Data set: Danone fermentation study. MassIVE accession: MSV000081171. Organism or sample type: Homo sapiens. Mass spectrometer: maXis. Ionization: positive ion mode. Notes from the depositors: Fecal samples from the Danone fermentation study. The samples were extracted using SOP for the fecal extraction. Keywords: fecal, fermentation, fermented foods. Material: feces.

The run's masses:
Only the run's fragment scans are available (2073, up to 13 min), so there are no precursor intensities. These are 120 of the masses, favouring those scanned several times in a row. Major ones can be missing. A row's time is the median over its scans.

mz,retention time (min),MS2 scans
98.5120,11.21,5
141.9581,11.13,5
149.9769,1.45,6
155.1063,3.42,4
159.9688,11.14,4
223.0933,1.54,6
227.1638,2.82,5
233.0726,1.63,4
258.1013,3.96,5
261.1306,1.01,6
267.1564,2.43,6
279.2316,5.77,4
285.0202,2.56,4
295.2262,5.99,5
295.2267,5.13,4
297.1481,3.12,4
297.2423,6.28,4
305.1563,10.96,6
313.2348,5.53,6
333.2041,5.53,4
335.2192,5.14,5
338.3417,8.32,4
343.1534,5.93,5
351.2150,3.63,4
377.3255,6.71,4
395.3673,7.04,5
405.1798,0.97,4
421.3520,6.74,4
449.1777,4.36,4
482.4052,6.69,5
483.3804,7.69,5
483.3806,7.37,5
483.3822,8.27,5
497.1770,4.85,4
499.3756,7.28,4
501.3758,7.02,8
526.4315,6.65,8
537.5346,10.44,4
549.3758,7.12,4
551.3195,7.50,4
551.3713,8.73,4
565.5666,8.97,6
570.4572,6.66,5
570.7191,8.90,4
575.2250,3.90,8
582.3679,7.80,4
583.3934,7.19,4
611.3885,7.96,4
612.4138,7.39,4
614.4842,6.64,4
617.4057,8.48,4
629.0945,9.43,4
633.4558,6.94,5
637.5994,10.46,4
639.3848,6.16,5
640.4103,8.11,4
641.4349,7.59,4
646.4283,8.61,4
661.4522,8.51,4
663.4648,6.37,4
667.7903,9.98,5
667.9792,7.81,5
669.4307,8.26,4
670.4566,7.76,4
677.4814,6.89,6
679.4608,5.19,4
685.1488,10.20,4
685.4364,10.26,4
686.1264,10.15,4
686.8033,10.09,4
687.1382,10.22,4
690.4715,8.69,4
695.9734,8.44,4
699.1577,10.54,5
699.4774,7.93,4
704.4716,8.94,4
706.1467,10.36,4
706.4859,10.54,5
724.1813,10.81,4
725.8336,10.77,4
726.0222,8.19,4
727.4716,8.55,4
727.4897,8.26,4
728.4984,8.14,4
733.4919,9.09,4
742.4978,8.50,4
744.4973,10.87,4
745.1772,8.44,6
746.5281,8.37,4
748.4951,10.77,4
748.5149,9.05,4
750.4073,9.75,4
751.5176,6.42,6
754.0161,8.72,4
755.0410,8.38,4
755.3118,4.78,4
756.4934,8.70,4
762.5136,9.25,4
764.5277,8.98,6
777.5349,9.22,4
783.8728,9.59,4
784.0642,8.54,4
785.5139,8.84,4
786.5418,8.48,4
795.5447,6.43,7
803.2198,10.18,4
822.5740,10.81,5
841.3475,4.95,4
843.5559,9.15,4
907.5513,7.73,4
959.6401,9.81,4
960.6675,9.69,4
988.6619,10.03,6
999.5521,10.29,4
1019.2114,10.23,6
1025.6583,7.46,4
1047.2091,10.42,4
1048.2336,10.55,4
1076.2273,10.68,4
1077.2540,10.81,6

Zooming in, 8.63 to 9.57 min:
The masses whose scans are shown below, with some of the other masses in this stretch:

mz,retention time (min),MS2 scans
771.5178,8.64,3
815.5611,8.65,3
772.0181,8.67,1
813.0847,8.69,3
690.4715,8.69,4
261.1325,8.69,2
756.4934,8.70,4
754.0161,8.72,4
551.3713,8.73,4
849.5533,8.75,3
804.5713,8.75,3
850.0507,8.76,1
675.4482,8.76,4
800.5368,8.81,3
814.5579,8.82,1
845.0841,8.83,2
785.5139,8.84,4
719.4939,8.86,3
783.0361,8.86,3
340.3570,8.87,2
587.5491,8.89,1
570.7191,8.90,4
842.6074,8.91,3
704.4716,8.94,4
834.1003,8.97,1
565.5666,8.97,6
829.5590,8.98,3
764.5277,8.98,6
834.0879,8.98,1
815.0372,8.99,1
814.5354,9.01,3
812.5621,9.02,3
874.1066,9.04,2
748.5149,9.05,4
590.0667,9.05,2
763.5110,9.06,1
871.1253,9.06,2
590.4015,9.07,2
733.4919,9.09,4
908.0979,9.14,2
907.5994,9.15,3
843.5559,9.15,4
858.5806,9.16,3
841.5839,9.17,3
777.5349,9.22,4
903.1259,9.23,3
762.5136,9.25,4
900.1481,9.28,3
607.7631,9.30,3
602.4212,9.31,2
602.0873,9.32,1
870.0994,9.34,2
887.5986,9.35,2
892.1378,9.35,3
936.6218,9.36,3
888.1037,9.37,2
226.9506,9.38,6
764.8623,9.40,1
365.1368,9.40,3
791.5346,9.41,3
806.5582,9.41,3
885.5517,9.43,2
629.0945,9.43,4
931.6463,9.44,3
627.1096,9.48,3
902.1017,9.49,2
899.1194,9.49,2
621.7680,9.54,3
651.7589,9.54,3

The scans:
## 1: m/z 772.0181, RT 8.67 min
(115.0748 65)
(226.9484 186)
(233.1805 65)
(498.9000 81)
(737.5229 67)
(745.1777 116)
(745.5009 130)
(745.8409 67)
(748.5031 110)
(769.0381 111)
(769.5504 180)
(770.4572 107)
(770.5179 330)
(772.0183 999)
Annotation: No confident match or formula.

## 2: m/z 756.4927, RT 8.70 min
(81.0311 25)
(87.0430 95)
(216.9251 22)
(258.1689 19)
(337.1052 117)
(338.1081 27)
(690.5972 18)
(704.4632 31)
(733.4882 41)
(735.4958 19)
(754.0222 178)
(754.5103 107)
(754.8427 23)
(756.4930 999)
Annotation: Tentative composition C40H70NO12+. This scan alone may not settle the call.

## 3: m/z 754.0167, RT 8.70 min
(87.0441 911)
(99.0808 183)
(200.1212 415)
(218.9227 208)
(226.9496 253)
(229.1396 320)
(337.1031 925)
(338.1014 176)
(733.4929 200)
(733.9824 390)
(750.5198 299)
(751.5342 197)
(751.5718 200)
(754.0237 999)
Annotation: By mass alone: 99.0808 C6H11O+, 87.0441 C4H7O2+.

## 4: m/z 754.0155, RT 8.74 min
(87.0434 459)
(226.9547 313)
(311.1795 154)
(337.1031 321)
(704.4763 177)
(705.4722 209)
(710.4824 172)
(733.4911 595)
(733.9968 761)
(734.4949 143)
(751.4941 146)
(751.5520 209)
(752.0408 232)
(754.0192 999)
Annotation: By mass alone: 87.0434 C4H7O2+.

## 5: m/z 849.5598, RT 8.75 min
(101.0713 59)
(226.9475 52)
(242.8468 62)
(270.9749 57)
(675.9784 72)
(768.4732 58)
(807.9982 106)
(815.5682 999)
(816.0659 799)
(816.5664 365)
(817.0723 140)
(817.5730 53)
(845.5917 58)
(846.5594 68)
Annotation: Neutral losses: H2S to 815.5682. By mass alone: 101.0713 C4H9N2O+.

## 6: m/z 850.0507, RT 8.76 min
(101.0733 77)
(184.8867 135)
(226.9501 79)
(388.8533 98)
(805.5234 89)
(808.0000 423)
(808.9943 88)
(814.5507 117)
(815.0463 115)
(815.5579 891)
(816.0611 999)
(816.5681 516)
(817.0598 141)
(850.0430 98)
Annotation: Neutral losses: H2S to 816.0611, C3H6 to 808.0000.

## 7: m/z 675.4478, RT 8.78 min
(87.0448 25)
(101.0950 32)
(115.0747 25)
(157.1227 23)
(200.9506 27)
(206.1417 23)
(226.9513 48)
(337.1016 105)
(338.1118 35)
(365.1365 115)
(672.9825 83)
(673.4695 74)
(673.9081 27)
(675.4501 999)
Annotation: By mass alone: 157.1227 C9H17O2+, 87.0448 C4H7O2+.

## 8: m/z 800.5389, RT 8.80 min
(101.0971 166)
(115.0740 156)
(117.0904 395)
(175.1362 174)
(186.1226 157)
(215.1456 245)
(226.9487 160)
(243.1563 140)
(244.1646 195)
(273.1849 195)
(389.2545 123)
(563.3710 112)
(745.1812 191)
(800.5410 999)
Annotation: Tentative composition C43H79NO10P+. This scan alone may not settle the call.

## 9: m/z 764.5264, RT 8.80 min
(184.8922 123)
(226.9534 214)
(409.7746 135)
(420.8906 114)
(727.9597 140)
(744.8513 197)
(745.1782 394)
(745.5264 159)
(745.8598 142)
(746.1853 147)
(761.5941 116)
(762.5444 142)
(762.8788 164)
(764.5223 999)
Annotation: Tentative composition C43H75NO8P+. This scan alone may not settle the call.

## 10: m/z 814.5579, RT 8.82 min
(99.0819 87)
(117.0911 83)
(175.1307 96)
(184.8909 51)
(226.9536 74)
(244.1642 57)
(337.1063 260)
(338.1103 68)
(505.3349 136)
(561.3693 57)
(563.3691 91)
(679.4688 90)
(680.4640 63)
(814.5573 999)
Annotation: Tentative composition C44H81NO10P+. Estimated probability 0.57.
Peak assignments:
117.0911: C6H13O2+
337.1063: C20H17O5+
563.3691: C29H56O8P+
679.4688: C39H68O7P+ (loss of C5H13NO3)
680.4640: C38H67NO7P+ (loss of C6H14O3)
814.5573: precursor

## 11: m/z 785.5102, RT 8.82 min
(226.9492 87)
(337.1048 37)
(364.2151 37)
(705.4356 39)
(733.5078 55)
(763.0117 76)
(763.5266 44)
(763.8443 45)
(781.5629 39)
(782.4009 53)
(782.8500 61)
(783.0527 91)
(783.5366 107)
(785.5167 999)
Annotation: Unassigned.

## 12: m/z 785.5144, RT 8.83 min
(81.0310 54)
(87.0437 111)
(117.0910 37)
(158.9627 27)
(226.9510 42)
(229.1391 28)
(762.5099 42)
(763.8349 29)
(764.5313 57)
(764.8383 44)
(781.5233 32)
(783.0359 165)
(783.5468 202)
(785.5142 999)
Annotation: By mass alone: 117.0910 C6H13O2+, 87.0437 C4H7O2+.

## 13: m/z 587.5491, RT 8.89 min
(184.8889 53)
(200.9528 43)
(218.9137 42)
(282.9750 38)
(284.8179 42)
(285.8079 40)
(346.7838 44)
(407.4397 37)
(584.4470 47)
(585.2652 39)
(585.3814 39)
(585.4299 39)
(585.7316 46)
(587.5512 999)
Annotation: Tentative composition C36H72N2NaO2+. This ion alone may not settle the call.

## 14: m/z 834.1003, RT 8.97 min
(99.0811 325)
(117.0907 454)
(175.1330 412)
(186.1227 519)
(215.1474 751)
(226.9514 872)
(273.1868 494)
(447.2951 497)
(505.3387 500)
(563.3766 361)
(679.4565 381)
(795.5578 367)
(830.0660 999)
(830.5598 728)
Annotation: By mass alone: 99.0811 C6H11O+.

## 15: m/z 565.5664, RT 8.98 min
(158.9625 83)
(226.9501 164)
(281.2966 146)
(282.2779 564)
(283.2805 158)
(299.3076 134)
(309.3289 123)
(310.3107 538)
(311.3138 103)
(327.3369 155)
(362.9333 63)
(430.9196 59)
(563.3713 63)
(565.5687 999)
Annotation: Likely N-[2-(hexadecanoylamino)ethyl]octadecanamide, CCCCCCCCCCCCCCCCCC(=O)NCCNC(=O)CCCCCCCCCCCCCCC or a close isomer (C36H72N2O2, [M+H]+). Estimated probability 0.75. Likely class: Fatty Acyls.
Peak assignments:
282.2779: C18H36NO+
310.3107: C20H40NO+
327.3369: C20H43N2O+

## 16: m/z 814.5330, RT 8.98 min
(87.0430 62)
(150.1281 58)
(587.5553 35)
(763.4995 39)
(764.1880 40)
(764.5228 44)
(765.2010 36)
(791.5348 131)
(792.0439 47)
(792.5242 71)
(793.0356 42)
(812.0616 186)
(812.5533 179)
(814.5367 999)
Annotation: By mass alone: 150.1281 C10H16N+, 87.0430 C4H7O2+.

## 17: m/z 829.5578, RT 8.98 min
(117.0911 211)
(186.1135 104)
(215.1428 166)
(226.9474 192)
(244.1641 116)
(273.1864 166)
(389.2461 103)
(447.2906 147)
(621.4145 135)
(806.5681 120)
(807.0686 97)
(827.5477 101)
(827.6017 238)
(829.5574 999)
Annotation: By mass alone: 117.0911 C6H13O2+.

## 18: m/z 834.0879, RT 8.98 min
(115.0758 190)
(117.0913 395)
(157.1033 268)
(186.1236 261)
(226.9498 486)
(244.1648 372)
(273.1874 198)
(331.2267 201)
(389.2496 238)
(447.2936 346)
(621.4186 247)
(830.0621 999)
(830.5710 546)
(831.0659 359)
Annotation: By mass alone: 117.0913 C6H13O2+, 115.0758 C6H11O2+.

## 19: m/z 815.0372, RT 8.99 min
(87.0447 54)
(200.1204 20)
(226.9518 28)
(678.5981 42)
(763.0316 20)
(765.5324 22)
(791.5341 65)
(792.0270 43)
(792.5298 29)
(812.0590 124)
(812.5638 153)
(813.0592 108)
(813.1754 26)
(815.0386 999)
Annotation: By mass alone: 87.0447 C4H7O2+.

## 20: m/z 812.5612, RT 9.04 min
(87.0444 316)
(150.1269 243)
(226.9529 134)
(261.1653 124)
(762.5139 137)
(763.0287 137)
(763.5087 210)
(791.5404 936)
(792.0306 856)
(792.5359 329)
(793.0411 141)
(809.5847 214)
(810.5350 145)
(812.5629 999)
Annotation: By mass alone: 150.1269 C10H16N+, 87.0444 C4H7O2+.

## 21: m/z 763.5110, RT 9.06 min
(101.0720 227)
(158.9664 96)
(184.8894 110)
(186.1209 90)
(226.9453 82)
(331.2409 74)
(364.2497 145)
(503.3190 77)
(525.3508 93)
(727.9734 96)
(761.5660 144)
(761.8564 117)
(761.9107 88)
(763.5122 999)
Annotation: Tentative composition C42H76KO9+. This ion alone may not settle the call.

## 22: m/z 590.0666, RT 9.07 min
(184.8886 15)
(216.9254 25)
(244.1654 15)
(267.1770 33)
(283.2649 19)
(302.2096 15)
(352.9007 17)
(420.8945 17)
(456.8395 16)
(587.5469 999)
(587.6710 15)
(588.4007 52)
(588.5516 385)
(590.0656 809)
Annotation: Likely inorganic or metal-containing ion. This scan alone may not settle the call. Estimated probability 0.78.

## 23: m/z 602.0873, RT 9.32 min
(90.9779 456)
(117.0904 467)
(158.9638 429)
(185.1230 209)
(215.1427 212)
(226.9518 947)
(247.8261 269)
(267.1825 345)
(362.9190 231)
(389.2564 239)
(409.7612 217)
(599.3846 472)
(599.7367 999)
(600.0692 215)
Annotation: No confident match or formula.

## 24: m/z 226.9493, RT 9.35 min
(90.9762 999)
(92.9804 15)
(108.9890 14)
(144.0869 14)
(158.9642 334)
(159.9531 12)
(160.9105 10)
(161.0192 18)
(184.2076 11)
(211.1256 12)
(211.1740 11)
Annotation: Likely salt cluster ion. This scan alone may not settle the call. Estimated probability 0.72.

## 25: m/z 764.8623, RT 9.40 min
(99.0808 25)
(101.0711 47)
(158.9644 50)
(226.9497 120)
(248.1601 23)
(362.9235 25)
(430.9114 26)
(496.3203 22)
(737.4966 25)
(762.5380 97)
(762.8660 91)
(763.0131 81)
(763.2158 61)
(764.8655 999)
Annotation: By mass alone: 101.0711 C4H9N2O+, 99.0808 C6H11O+.

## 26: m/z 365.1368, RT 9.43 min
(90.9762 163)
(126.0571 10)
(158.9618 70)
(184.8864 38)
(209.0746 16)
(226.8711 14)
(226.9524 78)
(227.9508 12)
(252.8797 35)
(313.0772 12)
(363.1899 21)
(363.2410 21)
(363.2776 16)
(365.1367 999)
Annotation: Tentative composition C20H22NaO5+. This scan alone may not settle the call.

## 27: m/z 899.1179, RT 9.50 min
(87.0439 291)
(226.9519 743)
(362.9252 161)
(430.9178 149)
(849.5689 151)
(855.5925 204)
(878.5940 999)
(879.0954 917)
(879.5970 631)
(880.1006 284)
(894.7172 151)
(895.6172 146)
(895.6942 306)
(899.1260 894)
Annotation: By mass alone: 87.0439 C4H7O2+.

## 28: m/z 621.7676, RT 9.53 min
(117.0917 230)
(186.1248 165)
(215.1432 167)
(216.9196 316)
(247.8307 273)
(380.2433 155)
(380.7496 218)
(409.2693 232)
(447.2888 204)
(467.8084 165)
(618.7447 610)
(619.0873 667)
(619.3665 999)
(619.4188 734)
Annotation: By mass alone: 117.0917 C6H13O2+.

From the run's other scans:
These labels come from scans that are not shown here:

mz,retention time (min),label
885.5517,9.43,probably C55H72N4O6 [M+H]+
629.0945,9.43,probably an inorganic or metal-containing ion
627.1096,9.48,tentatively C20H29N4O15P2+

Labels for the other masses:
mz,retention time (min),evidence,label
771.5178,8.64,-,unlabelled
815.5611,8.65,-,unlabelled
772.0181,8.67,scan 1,unlabelled
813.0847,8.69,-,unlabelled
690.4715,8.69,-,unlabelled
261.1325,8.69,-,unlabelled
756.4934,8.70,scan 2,tentatively C40H70NO12+
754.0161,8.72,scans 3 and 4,unlabelled
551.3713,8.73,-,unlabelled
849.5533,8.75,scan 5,unlabelled
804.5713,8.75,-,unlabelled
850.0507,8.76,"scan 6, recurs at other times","unlabelled (perhaps background, or a peak's tail)"
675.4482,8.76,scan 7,unlabelled
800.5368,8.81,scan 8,tentatively C43H79NO10P+
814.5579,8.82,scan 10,tentatively C44H81NO10P+
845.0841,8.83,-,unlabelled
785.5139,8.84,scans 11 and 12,unlabelled
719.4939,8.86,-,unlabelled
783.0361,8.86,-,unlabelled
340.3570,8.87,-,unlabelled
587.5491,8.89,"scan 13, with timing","probably [M+Na]+ of the molecule that gives 565.5666 (likely N-[2-(hexadecanoylamino)ethyl]octadecanamide or an isomer), usually a lab contaminant"
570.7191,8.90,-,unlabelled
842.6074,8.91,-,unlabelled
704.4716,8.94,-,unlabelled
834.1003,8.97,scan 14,unlabelled
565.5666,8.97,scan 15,"likely N-[2-(hexadecanoylamino)ethyl]octadecanamide or an isomer, C36H72N2O2 [M+H]+, usually a lab contaminant"
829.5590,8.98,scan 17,unlabelled
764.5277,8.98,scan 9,tentatively C43H75NO8P+
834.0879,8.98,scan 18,unlabelled
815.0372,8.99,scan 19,unlabelled
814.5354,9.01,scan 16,unlabelled
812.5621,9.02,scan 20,unlabelled
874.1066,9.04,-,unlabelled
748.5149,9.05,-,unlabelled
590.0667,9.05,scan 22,probably an inorganic or metal-containing ion
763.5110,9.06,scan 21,tentatively C42H76KO9+
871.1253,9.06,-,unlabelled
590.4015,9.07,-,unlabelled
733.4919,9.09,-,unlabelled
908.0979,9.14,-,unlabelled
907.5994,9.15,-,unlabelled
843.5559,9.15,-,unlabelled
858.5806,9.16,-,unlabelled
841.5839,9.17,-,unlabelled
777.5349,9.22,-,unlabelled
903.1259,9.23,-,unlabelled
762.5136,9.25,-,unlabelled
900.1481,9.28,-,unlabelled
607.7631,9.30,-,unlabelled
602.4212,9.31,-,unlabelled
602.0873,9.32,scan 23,unlabelled
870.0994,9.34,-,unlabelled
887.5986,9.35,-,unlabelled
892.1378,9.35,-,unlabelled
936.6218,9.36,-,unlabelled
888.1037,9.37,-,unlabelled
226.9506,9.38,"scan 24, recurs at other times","probably a salt cluster ion (perhaps background, or a peak's tail)"
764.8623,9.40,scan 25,unlabelled
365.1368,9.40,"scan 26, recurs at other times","tentatively C20H22NaO5+ (perhaps background, or a peak's tail)"
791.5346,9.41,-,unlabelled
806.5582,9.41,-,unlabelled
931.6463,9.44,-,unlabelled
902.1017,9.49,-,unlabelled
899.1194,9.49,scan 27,unlabelled
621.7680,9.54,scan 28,unlabelled
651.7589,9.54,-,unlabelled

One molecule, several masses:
- At 8.97 min, 2 masses probably come from one molecule, likely N-[2-(hexadecanoylamino)ethyl]octadecanamide or an isomer (C36H72N2O2), usually a lab contaminant: 565.5666 [M+H]+ and 587.5491 [M+Na]+.